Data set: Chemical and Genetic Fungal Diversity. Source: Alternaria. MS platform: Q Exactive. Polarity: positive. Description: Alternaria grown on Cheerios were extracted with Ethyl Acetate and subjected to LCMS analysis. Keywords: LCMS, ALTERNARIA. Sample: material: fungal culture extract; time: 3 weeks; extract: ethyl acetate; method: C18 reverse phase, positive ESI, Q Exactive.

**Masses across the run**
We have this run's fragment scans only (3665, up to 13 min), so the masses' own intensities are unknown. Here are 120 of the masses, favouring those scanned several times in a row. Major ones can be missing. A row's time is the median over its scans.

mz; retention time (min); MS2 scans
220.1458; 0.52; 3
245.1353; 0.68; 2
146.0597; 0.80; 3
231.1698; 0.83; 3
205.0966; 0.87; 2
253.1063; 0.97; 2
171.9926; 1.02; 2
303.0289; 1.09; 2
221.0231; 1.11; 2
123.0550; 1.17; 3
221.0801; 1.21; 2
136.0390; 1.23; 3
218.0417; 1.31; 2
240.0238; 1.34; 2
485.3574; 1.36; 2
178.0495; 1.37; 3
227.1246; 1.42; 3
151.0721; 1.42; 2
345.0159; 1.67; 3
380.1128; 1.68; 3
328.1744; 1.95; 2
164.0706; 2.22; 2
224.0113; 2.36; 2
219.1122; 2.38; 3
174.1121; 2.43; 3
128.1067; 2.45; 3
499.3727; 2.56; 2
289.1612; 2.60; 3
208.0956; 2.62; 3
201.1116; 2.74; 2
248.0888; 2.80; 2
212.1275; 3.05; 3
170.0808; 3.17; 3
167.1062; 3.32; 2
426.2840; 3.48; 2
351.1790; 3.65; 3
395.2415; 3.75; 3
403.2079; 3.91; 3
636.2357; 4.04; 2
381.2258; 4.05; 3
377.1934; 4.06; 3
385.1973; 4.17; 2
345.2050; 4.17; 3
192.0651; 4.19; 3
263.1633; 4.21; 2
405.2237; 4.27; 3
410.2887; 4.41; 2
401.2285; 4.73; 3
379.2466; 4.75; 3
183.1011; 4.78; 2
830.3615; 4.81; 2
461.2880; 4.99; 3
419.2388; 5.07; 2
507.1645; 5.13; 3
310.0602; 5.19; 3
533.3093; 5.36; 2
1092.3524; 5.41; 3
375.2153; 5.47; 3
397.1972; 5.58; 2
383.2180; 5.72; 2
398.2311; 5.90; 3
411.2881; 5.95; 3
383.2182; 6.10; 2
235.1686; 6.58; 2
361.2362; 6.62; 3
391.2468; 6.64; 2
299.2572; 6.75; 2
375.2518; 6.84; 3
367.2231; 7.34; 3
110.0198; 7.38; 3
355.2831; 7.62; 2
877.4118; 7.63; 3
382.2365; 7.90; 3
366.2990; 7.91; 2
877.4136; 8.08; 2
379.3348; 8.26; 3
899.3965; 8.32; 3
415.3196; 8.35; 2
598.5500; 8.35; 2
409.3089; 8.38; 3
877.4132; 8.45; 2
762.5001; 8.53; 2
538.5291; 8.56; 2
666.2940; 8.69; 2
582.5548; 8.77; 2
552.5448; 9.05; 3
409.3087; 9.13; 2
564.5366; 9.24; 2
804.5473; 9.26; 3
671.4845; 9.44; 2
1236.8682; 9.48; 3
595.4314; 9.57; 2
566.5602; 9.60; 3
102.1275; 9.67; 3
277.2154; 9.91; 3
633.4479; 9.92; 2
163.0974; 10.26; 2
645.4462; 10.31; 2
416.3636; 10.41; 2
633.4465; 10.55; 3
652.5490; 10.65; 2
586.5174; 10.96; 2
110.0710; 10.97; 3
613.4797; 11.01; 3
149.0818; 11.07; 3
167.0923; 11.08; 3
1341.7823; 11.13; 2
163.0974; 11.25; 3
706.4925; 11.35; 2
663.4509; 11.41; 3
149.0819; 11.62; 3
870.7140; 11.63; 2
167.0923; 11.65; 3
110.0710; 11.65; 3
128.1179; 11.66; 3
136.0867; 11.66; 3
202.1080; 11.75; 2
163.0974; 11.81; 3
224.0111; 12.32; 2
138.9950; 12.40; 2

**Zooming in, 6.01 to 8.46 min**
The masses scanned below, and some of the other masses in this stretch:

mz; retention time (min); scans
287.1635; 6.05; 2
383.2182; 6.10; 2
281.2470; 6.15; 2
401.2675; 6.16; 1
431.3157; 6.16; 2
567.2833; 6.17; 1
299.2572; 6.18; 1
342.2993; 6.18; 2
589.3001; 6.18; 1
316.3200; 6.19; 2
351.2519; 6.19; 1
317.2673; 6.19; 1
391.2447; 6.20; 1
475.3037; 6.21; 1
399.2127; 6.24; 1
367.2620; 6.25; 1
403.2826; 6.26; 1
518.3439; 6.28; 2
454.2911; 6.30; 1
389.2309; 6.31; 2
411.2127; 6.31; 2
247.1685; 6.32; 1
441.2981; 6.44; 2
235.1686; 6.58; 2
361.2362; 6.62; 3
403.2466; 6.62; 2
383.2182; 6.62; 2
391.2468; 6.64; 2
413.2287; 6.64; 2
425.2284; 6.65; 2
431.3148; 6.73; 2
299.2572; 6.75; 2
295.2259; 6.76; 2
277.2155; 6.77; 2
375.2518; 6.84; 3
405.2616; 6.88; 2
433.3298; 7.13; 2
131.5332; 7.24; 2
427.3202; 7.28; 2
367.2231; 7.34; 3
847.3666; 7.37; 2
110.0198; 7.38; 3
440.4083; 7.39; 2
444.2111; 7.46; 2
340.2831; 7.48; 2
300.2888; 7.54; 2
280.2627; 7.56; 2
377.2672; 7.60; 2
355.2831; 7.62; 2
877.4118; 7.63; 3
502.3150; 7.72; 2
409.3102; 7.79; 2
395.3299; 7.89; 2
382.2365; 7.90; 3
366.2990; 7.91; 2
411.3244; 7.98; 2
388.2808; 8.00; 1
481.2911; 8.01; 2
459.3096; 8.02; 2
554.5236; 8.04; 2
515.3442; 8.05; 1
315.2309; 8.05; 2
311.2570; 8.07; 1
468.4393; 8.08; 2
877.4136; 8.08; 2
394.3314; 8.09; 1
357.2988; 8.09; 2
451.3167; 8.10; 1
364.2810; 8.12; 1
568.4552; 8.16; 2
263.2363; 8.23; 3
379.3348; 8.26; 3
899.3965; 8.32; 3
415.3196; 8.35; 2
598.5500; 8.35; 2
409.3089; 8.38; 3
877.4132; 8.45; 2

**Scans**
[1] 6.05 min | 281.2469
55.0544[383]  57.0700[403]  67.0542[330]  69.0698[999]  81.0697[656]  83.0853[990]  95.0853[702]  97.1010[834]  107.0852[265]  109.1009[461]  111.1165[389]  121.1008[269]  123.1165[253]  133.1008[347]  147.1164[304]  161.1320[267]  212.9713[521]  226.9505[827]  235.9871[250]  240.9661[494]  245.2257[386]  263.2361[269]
A weak lead: FA 18:1;O, C18H34O3, [M+H-H2O]+.
Assigned peaks:
55.0544 = C4H7+
57.0700 = C4H9+
67.0542 = C5H7+
69.0698 = C5H9+
81.0697 = C6H9+
83.0853 = C6H11+ (C12H22O2 lost)
95.0853 = C7H11+ (C11H22O2 lost)
97.1010 = C7H13+ (C11H20O2 lost)
107.0852 = C8H11+ (C10H22O2 lost)
109.1009 = C8H13+ (C10H20O2 lost)
111.1165 = C8H15+ (C10H18O2 lost)
123.1165 = C9H15+ (C9H18O2 lost)
133.1008 = C10H13+
147.1164 = C11H15+
245.2257 = C18H29+ (2 H2O lost)
263.2361 = C18H31O+ (H2O lost)

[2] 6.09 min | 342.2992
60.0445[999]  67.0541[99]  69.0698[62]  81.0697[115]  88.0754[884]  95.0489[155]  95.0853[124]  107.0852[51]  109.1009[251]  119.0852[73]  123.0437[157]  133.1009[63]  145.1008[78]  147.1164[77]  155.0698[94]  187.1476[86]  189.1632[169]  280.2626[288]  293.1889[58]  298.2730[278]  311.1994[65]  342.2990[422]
Best ion formula, uncertain: C20H40NO3+.
Assigned peaks:
60.0445 = C2H6NO+
67.0541 = C5H7+
69.0698 = C5H9+
81.0697 = C6H9+
88.0754 = C4H10NO+
95.0489 = C6H7O+
95.0853 = C7H11+
107.0852 = C8H11+
109.1009 = C8H13+
119.0852 = C9H11+
123.0437 = C7H7O2+
133.1009 = C10H13+
145.1008 = C11H13+
147.1164 = C11H15+
155.0698 = C8H11O3+
187.1476 = C14H19+
280.2626 = C18H34NO+ (C2H6O2 lost)
298.2730 = C18H36NO2+ (C2H4O lost)
342.2990 = C20H40NO3+ precursor

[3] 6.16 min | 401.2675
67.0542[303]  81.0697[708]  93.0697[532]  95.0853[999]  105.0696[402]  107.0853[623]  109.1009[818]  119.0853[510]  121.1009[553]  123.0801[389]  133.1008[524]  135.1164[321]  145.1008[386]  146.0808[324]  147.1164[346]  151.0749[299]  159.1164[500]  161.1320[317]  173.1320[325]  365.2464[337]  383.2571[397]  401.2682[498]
The ion is C25H37O4+.
Assigned peaks:
67.0542 = C5H7+
81.0697 = C6H9+
93.0697 = C7H9+
95.0853 = C7H11+
105.0696 = C8H9+
107.0853 = C8H11+
109.1009 = C8H13+
119.0853 = C9H11+
123.0801 = C8H11O+
133.1008 = C10H13+
135.1164 = C10H15+
145.1008 = C11H13+
147.1164 = C11H15+
151.0749 = C9H11O2+
159.1164 = C12H15+
161.1320 = C12H17+
173.1320 = C13H17+
365.2464 = C25H33O2+ (2 H2O lost)
383.2571 = C25H35O3+ (H2O lost)
401.2682 = C25H37O4+ precursor

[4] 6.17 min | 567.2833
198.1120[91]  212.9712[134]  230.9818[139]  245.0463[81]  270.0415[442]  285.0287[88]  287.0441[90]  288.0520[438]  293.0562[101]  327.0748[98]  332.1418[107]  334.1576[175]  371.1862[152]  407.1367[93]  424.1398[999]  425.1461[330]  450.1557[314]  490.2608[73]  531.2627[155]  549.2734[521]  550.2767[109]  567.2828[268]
Mass differences fit H2O to 549.2734, 2 H2O to 531.2627. Candidate ion formulas, none certain: C27H43N4O7S+ 0.25.

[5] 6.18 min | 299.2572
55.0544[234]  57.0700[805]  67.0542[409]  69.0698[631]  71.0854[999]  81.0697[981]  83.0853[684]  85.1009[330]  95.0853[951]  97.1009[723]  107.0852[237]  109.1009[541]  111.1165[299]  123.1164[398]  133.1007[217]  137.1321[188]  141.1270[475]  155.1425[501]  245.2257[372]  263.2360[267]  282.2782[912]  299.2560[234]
The ion is C18H35O3+. Likely class: Fatty Acyls.
Assigned peaks:
55.0544 = C4H7+
57.0700 = C4H9+
67.0542 = C5H7+
69.0698 = C5H9+
71.0854 = C5H11+
81.0697 = C6H9+
83.0853 = C6H11+
85.1009 = C6H13+
95.0853 = C7H11+
97.1009 = C7H13+
107.0852 = C8H11+
109.1009 = C8H13+ (C10H22O3 lost)
111.1165 = C8H15+ (C10H20O3 lost)
123.1164 = C9H15+ (C9H20O3 lost)
133.1007 = C10H13+
137.1321 = C10H17+ (C8H18O3 lost)
141.1270 = C9H17O+ (C9H18O2 lost)
155.1425 = C10H19O+ (C8H16O2 lost)
245.2257 = C18H29+ (3 H2O lost)
263.2360 = C18H31O+ (2 H2O lost)
299.2560 = C18H35O3+ precursor

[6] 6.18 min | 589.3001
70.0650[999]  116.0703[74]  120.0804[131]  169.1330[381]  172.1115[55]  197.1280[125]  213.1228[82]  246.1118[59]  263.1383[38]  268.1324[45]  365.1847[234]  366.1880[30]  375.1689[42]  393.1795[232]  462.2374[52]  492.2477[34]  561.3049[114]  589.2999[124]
C33H41N4O6+; most likely C33H40N4O6 as [M+H]+. No structure assigned. Likely class: Peptidomimetics.
Structure candidates for C33H40N4O6 [M+H]+, most likely first:
CC(C)C1NC(=O)C2CCCN2C(=O)C(Cc2ccccc2)NC(=O)C(Cc2ccccc2)OC(=O)C2CCCN2C1=O (in silico) (0.21)
not listed (0.79)
Assigned peaks:
70.0650 = C4H8N+
116.0703 = C5H10NO2+
120.0804 = C8H10N+
169.1330 = C9H17N2O+
172.1115 = C12H14N+
197.1280 = C10H17N2O2+
213.1228 = C10H17N2O3+
246.1118 = C14H16NO3+
268.1324 = C17H18NO2+
365.1847 = C22H25N2O3+
375.1689 = C23H23N2O3+
393.1795 = C23H25N2O4+ (C10H16N2O2 lost)
462.2374 = C27H32N3O4+ (C6H9NO2 lost)
561.3049 = C32H41N4O5+ (CO lost)
589.2999 = C33H41N4O6+ precursor

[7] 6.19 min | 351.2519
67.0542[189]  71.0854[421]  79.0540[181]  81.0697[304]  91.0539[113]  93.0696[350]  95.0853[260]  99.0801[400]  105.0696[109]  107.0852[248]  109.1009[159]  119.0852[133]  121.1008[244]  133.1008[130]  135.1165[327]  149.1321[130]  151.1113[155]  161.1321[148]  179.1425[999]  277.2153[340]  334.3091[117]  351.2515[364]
The ion is C21H35O4+.
Assigned peaks:
67.0542 = C5H7+
71.0854 = C5H11+
79.0540 = C6H7+
81.0697 = C6H9+
91.0539 = C7H7+
93.0696 = C7H9+
95.0853 = C7H11+
99.0801 = C6H11O+
105.0696 = C8H9+
107.0852 = C8H11+
109.1009 = C8H13+
119.0852 = C9H11+
133.1008 = C10H13+
135.1165 = C10H15+
149.1321 = C11H17+
151.1113 = C10H15O+
161.1321 = C12H17+ (C9H18O4 lost)
179.1425 = C12H19O+ (C9H16O3 lost)
277.2153 = C18H29O2+ (C3H6O2 lost)
351.2515 = C21H35O4+ precursor

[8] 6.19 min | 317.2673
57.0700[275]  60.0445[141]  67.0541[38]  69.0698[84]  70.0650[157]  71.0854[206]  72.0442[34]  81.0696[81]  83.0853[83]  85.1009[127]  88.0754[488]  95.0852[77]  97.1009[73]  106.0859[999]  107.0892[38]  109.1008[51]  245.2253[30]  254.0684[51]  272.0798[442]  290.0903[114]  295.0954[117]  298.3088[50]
By mass alone: 109.1008 C8H13+, 106.0859 C4H12NO2+, 97.1009 C7H13+, 95.0852 C7H11+, 88.0754 C4H10NO+, 85.1009 C6H13+, 83.0853 C6H11+, 81.0696 C6H9+, 71.0854 C5H11+, 70.0650 C4H8N+, 69.0698 C5H9+, 60.0445 C2H6NO+, 57.0700 C4H9+. Commonly read as 70.0650 (proline immonium), though other structures fit.

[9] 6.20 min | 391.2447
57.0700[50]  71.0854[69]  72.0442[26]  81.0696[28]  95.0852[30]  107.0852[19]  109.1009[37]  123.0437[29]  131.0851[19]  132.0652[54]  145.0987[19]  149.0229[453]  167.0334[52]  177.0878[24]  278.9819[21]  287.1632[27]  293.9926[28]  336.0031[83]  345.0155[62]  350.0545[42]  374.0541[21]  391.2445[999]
Best ion formula, uncertain: C21H36NaO5+.
Assigned peaks:
57.0700 = C4H9+
71.0854 = C5H11+
81.0696 = C6H9+
95.0852 = C7H11+
107.0852 = C8H11+
109.1009 = C8H13+
123.0437 = C7H7O2+
131.0851 = C10H11+
149.0229 = C8H5O3+
167.0334 = C8H7O4+
177.0878 = C9H14NaO2+
391.2445 = C21H36NaO5+ precursor

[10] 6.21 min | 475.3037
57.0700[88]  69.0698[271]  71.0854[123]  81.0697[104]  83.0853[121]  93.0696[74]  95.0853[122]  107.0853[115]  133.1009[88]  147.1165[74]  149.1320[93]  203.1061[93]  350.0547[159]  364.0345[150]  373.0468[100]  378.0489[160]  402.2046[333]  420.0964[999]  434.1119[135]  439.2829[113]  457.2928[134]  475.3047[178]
The ion is C28H43O6+.

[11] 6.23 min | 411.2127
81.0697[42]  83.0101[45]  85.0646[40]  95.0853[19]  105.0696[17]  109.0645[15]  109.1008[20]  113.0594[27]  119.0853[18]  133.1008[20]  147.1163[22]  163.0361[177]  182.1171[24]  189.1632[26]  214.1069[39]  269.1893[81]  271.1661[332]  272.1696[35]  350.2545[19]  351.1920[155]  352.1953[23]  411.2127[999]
C23H32NaO5+; most likely C23H32O5 as [M+Na]+. No structure assigned.
Structure candidates for C23H32O5 [M+Na]+, most likely first:
Tricycloalternarene b, CC(=O)OCC(C)=CCCC(C)C1=CCC2(C)OC3=C(CC12)C(=O)C(O)CC3 (0.11)
not listed (0.89)
Assigned peaks:
81.0697 = C6H9+
83.0101 = C2H4NaO2+
85.0646 = C5H9O+
95.0853 = C7H11+
105.0696 = C8H9+
109.0645 = C7H9O+
109.1008 = C8H13+
113.0594 = C6H9O2+
119.0853 = C9H11+
133.1008 = C10H13+
147.1163 = C11H15+
163.0361 = C7H8NaO3+
189.1632 = C14H21+
269.1893 = C19H25O+ (C4H7NaO4 lost)
271.1661 = C16H24NaO2+ (C7H8O3 lost)
351.1920 = C21H28NaO3+ (C2H4O2 lost)
411.2127 = C23H32NaO5+ precursor

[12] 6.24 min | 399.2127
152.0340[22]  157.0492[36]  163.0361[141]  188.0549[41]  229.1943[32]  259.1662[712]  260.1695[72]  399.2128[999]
C22H32NaO5+; most likely C22H32O5 as [M+Na]+. No structure assigned.
Assigned peaks:
157.0492 = C7H9O4+
163.0361 = C7H8NaO3+
229.1943 = C17H25+ (C5H7NaO5 lost)
259.1662 = C15H24NaO2+ (C7H8O3 lost)
399.2128 = C22H32NaO5+ precursor

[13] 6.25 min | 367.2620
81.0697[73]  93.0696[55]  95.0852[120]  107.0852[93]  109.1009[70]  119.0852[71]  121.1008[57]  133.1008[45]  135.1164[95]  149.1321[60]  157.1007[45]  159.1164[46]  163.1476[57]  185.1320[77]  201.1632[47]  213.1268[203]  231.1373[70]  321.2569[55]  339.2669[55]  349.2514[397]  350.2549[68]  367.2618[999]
The ion is C25H35O2+. Likely class: Prenol lipids.
Assigned peaks:
81.0697 = C6H9+
93.0696 = C7H9+
95.0852 = C7H11+
107.0852 = C8H11+
109.1009 = C8H13+
119.0852 = C9H11+
133.1008 = C10H13+
135.1164 = C10H15+
149.1321 = C11H17+
157.1007 = C12H13+
159.1164 = C12H15+
163.1476 = C12H19+
185.1320 = C14H17+ (C11H18O2 lost)
201.1632 = C15H21+ (C10H14O2 lost)
213.1268 = C15H17O+ (C10H18O lost)
231.1373 = C15H19O2+ (C10H16 lost)
321.2569 = C24H33+ (CH2O2 lost)
339.2669 = C24H35O+ (CO lost)
349.2514 = C25H33O+ (H2O lost)
367.2618 = C25H35O2+ precursor

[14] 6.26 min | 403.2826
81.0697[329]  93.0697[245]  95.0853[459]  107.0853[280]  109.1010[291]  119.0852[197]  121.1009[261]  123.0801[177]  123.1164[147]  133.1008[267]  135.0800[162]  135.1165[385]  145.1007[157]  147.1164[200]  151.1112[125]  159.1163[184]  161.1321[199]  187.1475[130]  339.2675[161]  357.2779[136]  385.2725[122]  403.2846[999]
The ion is C25H39O4+.
Assigned peaks:
81.0697 = C6H9+
93.0697 = C7H9+
95.0853 = C7H11+
107.0853 = C8H11+
109.1010 = C8H13+
119.0852 = C9H11+
123.0801 = C8H11O+
123.1164 = C9H15+
133.1008 = C10H13+
135.0800 = C9H11O+
135.1165 = C10H15+
145.1007 = C11H13+
147.1164 = C11H15+
151.1112 = C10H15O+
159.1163 = C12H15+
161.1321 = C12H17+
187.1475 = C14H19+
339.2675 = C24H35O+ (CH2O2 + H2O lost)
357.2779 = C24H37O2+ (CH2O2 lost)
385.2725 = C25H37O3+ (H2O lost)
403.2846 = C25H39O4+ precursor

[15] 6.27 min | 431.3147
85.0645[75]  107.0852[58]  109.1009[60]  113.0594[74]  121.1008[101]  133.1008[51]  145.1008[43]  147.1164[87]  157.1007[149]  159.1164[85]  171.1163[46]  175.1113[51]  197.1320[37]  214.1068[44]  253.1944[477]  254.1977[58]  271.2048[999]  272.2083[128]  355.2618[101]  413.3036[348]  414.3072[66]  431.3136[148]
Level 3: related to the [M+H]+ ion of diosgenin, CC1CCC2(OC1)OC1CC3C4CC=C5CC(O)CCC5(C)C4CCC3(C)C1C2C, with +O (+15.9949 Da). So [M+H]+ of C27H42O4. Treat the relationship as a lead only.
Assigned peaks:
107.0852 = C8H11+
109.1009 = C8H13+
133.1008 = C10H13+
145.1008 = C11H13+
147.1164 = C11H15+
157.1007 = C12H13+
159.1164 = C12H15+
171.1163 = C13H15+
175.1113 = C12H15O+
197.1320 = C15H17+
253.1944 = C19H25+ (C8H18O4 lost)
271.2048 = C19H27O+ (C8H16O3 lost)
431.3136 = C27H43O4+ precursor

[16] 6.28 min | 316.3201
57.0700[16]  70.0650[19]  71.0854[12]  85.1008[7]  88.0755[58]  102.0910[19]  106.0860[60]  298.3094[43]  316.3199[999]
The ion is C19H42NO2+.
Assigned peaks:
57.0700 = C4H9+
71.0854 = C5H11+
85.1008 = C6H13+
298.3094 = C19H40NO+ (H2O lost)
316.3199 = C19H42NO2+ precursor

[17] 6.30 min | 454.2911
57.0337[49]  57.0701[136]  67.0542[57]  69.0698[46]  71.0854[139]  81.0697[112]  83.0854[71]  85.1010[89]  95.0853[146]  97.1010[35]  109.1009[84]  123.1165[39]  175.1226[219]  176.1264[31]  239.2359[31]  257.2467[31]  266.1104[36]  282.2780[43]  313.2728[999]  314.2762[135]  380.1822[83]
Fragments are those of a lysophosphatidylethanolamine. Mass fits LPE 16:0, C21H44NO7P, as [M+H]+. The spectrum gives chain length, not branching or attachment site.
Assigned peaks:
57.0337 = C3H5O+
57.0701 = C4H9+
67.0542 = C5H7+
69.0698 = C5H9+
71.0854 = C5H11+
81.0697 = C6H9+
83.0854 = C6H11+
85.1010 = C6H13+
95.0853 = C7H11+
109.1009 = C8H13+
282.2780 = C18H36NO+ (C3H9O6P lost)
313.2728 = C19H37O3+ (C2H8NO4P lost)

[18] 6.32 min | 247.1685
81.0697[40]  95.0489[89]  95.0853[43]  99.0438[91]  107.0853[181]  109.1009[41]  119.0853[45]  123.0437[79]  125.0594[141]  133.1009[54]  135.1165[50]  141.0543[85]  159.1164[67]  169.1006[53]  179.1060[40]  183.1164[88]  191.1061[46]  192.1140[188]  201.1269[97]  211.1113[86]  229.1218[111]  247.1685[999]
The ion is C16H23O2+.
Assigned peaks:
81.0697 = C6H9+ (C10H14O2 lost)
95.0489 = C6H7O+ (C10H16O lost)
95.0853 = C7H11+ (C9H12O2 lost)
99.0438 = C5H7O2+ (C11H16 lost)
107.0853 = C8H11+ (C8H12O2 lost)
109.1009 = C8H13+ (C8H10O2 lost)
119.0853 = C9H11+ (C7H12O2 lost)
123.0437 = C7H7O2+ (C9H16 lost)
125.0594 = C7H9O2+ (C9H14 lost)
133.1009 = C10H13+ (C6H10O2 lost)
135.1165 = C10H15+ (C6H8O2 lost)
159.1164 = C12H15+ (C4H8O2 lost)
169.1006 = C13H13+
179.1060 = C11H15O2+ (C5H8 lost)
183.1164 = C14H15+
191.1061 = C12H15O2+ (C4H8 lost)
192.1140 = C12H16O2+•
201.1269 = C14H17O+ (C2H6O lost)
247.1685 = C16H23O2+ precursor

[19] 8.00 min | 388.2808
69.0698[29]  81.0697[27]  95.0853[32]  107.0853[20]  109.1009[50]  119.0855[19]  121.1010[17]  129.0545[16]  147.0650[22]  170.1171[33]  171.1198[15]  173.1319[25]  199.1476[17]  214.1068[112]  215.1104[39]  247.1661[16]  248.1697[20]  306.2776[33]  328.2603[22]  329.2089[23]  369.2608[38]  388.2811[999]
C22H39NNaO3+; most likely C22H39NO3 as [M+Na]+. No structure assigned. Likely class: Fatty Acyls. This ion alone may not settle the call.
Assigned peaks:
69.0698 = C5H9+
81.0697 = C6H9+
95.0853 = C7H11+
107.0853 = C8H11+
109.1009 = C8H13+
119.0855 = C9H11+
129.0545 = C6H9O3+
170.1171 = C9H16NO2+
173.1319 = C13H17+
199.1476 = C15H19+
247.1661 = C14H24NaO2+ (C8H15NO lost)
306.2776 = C20H36NO+ (C2H3NaO2 lost)
328.2603 = C20H35NNaO+ (C2H4O2 lost)
329.2089 = C19H30NaO3+ (C3H9N lost)
388.2811 = C22H39NNaO3+ precursor

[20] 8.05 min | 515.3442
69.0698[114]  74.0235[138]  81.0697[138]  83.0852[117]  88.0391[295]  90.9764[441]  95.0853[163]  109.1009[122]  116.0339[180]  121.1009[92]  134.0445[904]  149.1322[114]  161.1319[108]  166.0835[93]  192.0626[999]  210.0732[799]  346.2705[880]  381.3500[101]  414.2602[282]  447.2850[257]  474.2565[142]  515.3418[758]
By mass alone: 161.1319 C12H17+, 149.1322 C11H17+, 116.0339 C4H6NO3+, 109.1009 C8H13+, 95.0853 C7H11+, 88.0391 C3H6NO2+, 83.0852 C6H11+, 81.0697 C6H9+, 74.0235 C2H4NO2+, 69.0698 C5H9+. Candidate ion formulas, none certain: C28H48N2NaO5+ 0.09.

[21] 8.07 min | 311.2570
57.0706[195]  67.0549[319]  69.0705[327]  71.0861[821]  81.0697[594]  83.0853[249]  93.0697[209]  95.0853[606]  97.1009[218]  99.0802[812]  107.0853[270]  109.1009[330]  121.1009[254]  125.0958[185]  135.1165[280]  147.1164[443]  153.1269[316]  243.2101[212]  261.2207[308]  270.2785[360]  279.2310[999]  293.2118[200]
A weak lead: FA 18:2;O methyl ester, C19H34O3, [M+H]+.
Assigned peaks:
57.0706 = C4H9+
67.0549 = C5H7+
69.0705 = C5H9+
71.0861 = C5H11+
81.0697 = C6H9+
83.0853 = C6H11+
93.0697 = C7H9+
95.0853 = C7H11+
97.1009 = C7H13+
99.0802 = C6H11O+
107.0853 = C8H11+
109.1009 = C8H13+
125.0958 = C8H13O+ (C11H22O2 lost)
135.1165 = C10H15+ (C9H20O3 lost)
147.1164 = C11H15+
153.1269 = C10H17O+ (C9H18O2 lost)
243.2101 = C18H27+
261.2207 = C18H29O+
279.2310 = C18H31O2+ (CH4O lost)

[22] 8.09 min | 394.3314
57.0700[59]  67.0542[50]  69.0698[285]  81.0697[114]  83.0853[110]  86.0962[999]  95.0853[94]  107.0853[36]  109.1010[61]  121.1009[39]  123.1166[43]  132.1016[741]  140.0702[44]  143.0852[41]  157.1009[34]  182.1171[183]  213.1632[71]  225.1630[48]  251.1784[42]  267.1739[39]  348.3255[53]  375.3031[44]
C24H44NO3+; most likely C24H43NO3 as [M+H]+. No structure assigned. Likely class: Carboxylic acids and derivatives.
Assigned peaks:
57.0700 = C4H9+
67.0542 = C5H7+
69.0698 = C5H9+
81.0697 = C6H9+
83.0853 = C6H11+
86.0962 = C5H12N+
95.0853 = C7H11+
109.1010 = C8H13+
123.1166 = C9H15+
132.1016 = C6H14NO2+
140.0702 = C7H10NO2+
143.0852 = C11H11+
182.1171 = C10H16NO2+
213.1632 = C16H21+
348.3255 = C23H42NO+ (CH2O2 lost)

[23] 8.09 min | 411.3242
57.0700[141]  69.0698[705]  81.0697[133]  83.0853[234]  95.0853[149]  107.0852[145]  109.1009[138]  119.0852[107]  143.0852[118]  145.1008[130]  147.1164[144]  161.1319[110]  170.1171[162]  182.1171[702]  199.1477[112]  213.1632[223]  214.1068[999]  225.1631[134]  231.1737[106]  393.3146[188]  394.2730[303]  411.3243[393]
The ion is C28H43O2+. A better scan would help confirm this.
Assigned peaks:
57.0700 = C4H9+
69.0698 = C5H9+
81.0697 = C6H9+
83.0853 = C6H11+
95.0853 = C7H11+
107.0852 = C8H11+
109.1009 = C8H13+
119.0852 = C9H11+
143.0852 = C11H11+
145.1008 = C11H13+
147.1164 = C11H15+
161.1319 = C12H17+
199.1477 = C15H19+
213.1632 = C16H21+ (C12H22O2 lost)
225.1631 = C17H21+ (C11H22O2 lost)
231.1737 = C16H23O+ (C12H20O lost)
393.3146 = C28H41O+ (H2O lost)
411.3243 = C28H43O2+ precursor

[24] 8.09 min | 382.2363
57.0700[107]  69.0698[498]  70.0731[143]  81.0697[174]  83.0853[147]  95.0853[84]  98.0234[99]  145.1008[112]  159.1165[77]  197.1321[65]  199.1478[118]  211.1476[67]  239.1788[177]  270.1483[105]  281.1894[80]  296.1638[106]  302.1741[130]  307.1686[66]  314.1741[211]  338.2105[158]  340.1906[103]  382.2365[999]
Tentatively Altersetin, CC=CC=CC1C=CC2CC(C)CCC2C1(C)C(O)=C1C(=O)NC(C(C)O)C1=O or a related isomer (C24H33NO4, [M+H-H2O]+).
Structure candidates for C24H33NO4 [M+H-H2O]+, most likely first:
Altersetin, CC=CC=CC1C=CC2CC(C)CCC2C1(C)C(O)=C1C(=O)NC(C(C)O)C1=O (0.13)
not listed (0.87)
Assigned peaks:
57.0700 = C4H9+
69.0698 = C5H9+
81.0697 = C6H9+
83.0853 = C6H11+
95.0853 = C7H11+
98.0234 = C4H4NO2+
145.1008 = C11H13+
159.1165 = C12H15+
197.1321 = C15H17+ (C9H15NO3 lost)
199.1478 = C15H19+ (C9H13NO3 lost)
211.1476 = C16H19+ (C8H13NO3 lost)
239.1788 = C18H23+ (C6H9NO3 lost)
270.1483 = C17H20NO2+ (C7H12O lost)
281.1894 = C20H25O+ (C4H7NO2 lost)
296.1638 = C19H22NO2+ (C5H10O lost)
302.1741 = C18H24NO3+ (C6H8 lost)
307.1686 = C21H23O2+ (C3H9NO lost)
314.1741 = C19H24NO3+ (C5H8 lost)
338.2105 = C22H28NO2+ (C2H4O lost)
340.1906 = C21H26NO3+ (C3H6 lost)
382.2365 = C24H32NO3+ precursor

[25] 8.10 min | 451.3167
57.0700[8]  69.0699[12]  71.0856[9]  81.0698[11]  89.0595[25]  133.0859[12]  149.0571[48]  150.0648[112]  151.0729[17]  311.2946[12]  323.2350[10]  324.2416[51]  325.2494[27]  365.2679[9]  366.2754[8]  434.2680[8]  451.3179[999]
C28H44NaO3+; most likely C28H44O3 as [M+Na]+. No structure assigned.
Assigned peaks:
57.0700 = C4H9+
69.0699 = C5H9+
71.0856 = C5H11+
81.0698 = C6H9+
149.0571 = C7H10NaO2+
151.0729 = C7H12NaO2+
311.2946 = C20H39O2+ (C8H5NaO lost)
324.2416 = C21H33NaO+•
325.2494 = C21H34NaO+ (C7H10O2 lost)
451.3179 = C28H44NaO3+ precursor

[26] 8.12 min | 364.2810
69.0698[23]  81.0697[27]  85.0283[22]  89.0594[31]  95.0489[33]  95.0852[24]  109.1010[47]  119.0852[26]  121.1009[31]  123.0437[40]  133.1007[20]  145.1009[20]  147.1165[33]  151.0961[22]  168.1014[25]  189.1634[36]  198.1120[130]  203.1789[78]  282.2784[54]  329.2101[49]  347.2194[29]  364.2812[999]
C20H39NNaO3+; most likely C20H39NO3 as [M+Na]+. No structure assigned. A better scan would help confirm this.
Assigned peaks:
69.0698 = C5H9+
81.0697 = C6H9+
85.0283 = C4H5O2+
95.0489 = C6H7O+
95.0852 = C7H11+
109.1010 = C8H13+
119.0852 = C9H11+
123.0437 = C7H7O2+
133.1007 = C10H13+
145.1009 = C11H13+
147.1165 = C11H15+
168.1014 = C9H14NO2+
189.1634 = C14H21+
282.2784 = C18H36NO+ (C2H3NaO2 lost)
364.2812 = C20H39NNaO3+ precursor

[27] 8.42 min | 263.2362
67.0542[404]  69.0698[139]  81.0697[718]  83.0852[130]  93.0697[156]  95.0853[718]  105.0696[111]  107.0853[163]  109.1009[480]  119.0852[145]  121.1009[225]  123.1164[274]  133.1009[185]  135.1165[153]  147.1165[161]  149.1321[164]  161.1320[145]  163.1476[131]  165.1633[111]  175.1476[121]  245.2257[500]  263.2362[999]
The ion is C18H31O+. Possibly formed in the source.
Assigned peaks:
67.0542 = C5H7+ (C13H24O lost)
69.0698 = C5H9+ (C13H22O lost)
81.0697 = C6H9+ (C12H22O lost)
83.0852 = C6H11+ (C12H20O lost)
93.0697 = C7H9+ (C11H22O lost)
95.0853 = C7H11+ (C11H20O lost)
105.0696 = C8H9+ (C10H22O lost)
107.0853 = C8H11+ (C10H20O lost)
109.1009 = C8H13+ (C10H18O lost)
119.0852 = C9H11+ (C9H20O lost)
123.1164 = C9H15+ (C9H16O lost)
133.1009 = C10H13+ (C8H18O lost)
135.1165 = C10H15+ (C8H16O lost)
147.1165 = C11H15+ (C7H16O lost)
149.1321 = C11H17+ (C7H14O lost)
161.1320 = C12H17+ (C6H14O lost)
163.1476 = C12H19+ (C6H12O lost)
165.1633 = C12H21+ (C6H10O lost)
175.1476 = C13H19+ (C5H12O lost)
245.2257 = C18H29+ (H2O lost)
263.2362 = C18H31O+ precursor

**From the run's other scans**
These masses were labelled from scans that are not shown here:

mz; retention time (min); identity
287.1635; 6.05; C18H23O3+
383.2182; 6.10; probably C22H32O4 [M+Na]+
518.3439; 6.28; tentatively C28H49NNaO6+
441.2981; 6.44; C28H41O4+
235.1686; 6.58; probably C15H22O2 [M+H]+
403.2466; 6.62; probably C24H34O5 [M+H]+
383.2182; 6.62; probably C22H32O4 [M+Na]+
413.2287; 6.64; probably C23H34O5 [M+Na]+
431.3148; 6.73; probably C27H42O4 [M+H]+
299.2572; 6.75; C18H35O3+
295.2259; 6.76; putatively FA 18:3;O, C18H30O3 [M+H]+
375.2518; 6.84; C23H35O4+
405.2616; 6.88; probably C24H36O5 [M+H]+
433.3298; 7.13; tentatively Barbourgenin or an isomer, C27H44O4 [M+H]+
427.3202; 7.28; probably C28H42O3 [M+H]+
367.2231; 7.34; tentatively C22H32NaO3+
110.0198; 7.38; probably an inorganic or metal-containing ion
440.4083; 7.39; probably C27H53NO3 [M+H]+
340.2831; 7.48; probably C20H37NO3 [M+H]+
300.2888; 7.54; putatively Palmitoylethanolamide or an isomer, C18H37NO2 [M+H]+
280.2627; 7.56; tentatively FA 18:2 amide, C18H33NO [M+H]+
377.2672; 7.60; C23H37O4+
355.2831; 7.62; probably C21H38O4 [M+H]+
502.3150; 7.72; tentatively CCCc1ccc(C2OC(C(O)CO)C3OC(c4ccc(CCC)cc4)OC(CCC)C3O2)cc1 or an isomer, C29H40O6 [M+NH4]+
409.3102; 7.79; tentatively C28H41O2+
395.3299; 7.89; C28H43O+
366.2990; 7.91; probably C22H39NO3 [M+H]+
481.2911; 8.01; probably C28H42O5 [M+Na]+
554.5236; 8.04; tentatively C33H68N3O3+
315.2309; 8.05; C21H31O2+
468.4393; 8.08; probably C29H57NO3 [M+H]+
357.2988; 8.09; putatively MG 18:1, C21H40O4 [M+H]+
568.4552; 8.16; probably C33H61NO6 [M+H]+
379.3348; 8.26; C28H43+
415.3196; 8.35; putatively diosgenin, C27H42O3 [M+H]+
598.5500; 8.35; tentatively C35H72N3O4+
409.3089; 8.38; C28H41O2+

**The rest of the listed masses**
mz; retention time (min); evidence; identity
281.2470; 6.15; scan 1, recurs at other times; tentatively FA 18:1;O, C18H34O3 [M+H-H2O]+ (perhaps background, or a peak's tail)
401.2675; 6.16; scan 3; C25H37O4+
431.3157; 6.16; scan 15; probably C27H42O4 [M+H]+
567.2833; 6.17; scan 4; unknown
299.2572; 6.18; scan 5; C18H35O3+
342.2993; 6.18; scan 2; tentatively C20H40NO3+
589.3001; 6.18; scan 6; probably C33H40N4O6 [M+H]+
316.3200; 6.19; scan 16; C19H42NO2+
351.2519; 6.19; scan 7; C21H35O4+
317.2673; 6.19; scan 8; unknown
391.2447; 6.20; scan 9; tentatively C21H36NaO5+
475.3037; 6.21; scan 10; probably C28H43O6+
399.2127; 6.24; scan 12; probably C22H32O5 [M+Na]+
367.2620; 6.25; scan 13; C25H35O2+
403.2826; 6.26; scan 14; C25H39O4+
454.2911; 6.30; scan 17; LPE 16:0, C21H44NO7P [M+H]+
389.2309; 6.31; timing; probably [M+H]+ of the molecule that gives 411.2127 (C23H32O5)
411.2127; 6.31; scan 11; probably C23H32O5 [M+Na]+
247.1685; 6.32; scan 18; C16H23O2+
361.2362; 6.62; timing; probably [M+H]+ of the molecule that gives 383.2182 (C22H32O4)
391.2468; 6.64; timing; probably [M+H]+ of the molecule that gives 413.2287 (C23H34O5)
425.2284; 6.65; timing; probably [M+Na]+ of the molecule that gives 403.2466 (C24H34O5)
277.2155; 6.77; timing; probably [M+H-H2O]+ of the molecule that gives 295.2259 (putatively FA 18:3;O)
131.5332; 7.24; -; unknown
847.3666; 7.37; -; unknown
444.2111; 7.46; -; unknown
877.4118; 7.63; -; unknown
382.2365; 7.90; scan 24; tentatively Altersetin or an isomer, C24H33NO4 [M+H-H2O]+
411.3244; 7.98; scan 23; probably C28H43O2+
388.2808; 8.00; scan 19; probably C22H39NO3 [M+Na]+
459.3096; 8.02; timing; probably [M+H]+ of the molecule that gives 481.2911 (C28H42O5)
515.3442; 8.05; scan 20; unknown
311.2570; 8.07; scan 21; tentatively FA 18:2;O methyl ester, C19H34O3 [M+H]+
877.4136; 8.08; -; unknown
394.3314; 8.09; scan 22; probably C24H43NO3 [M+H]+
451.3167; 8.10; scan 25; probably C28H44O3 [M+Na]+
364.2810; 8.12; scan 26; probably C20H39NO3 [M+Na]+
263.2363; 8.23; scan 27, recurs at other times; C18H31O+ (perhaps background, or a peak's tail)
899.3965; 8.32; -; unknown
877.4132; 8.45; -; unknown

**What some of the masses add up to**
- At 6.31 min, 2 masses probably come from one molecule, C23H32O5: 411.2127 [M+Na]+ and 389.2309 [M+H]+.
- At 6.62 min, 2 masses probably come from one molecule, C24H34O5: 403.2466 [M+H]+ and 425.2284 [M+Na]+.
- At 6.62 min, 2 masses probably come from one molecule, C22H32O4: 383.2182 [M+Na]+ and 361.2362 [M+H]+.
- At 6.64 min, 2 masses probably come from one molecule, C23H34O5: 413.2287 [M+Na]+ and 391.2468 [M+H]+.
- At 6.76 min, 2 masses probably come from one molecule, putatively FA 18:3;O (C18H30O3): 295.2259 [M+H]+ and 277.2155 [M+H-H2O]+.
- At 8.01 min, 2 masses probably come from one molecule, C28H42O5: 481.2911 [M+Na]+ and 459.3096 [M+H]+.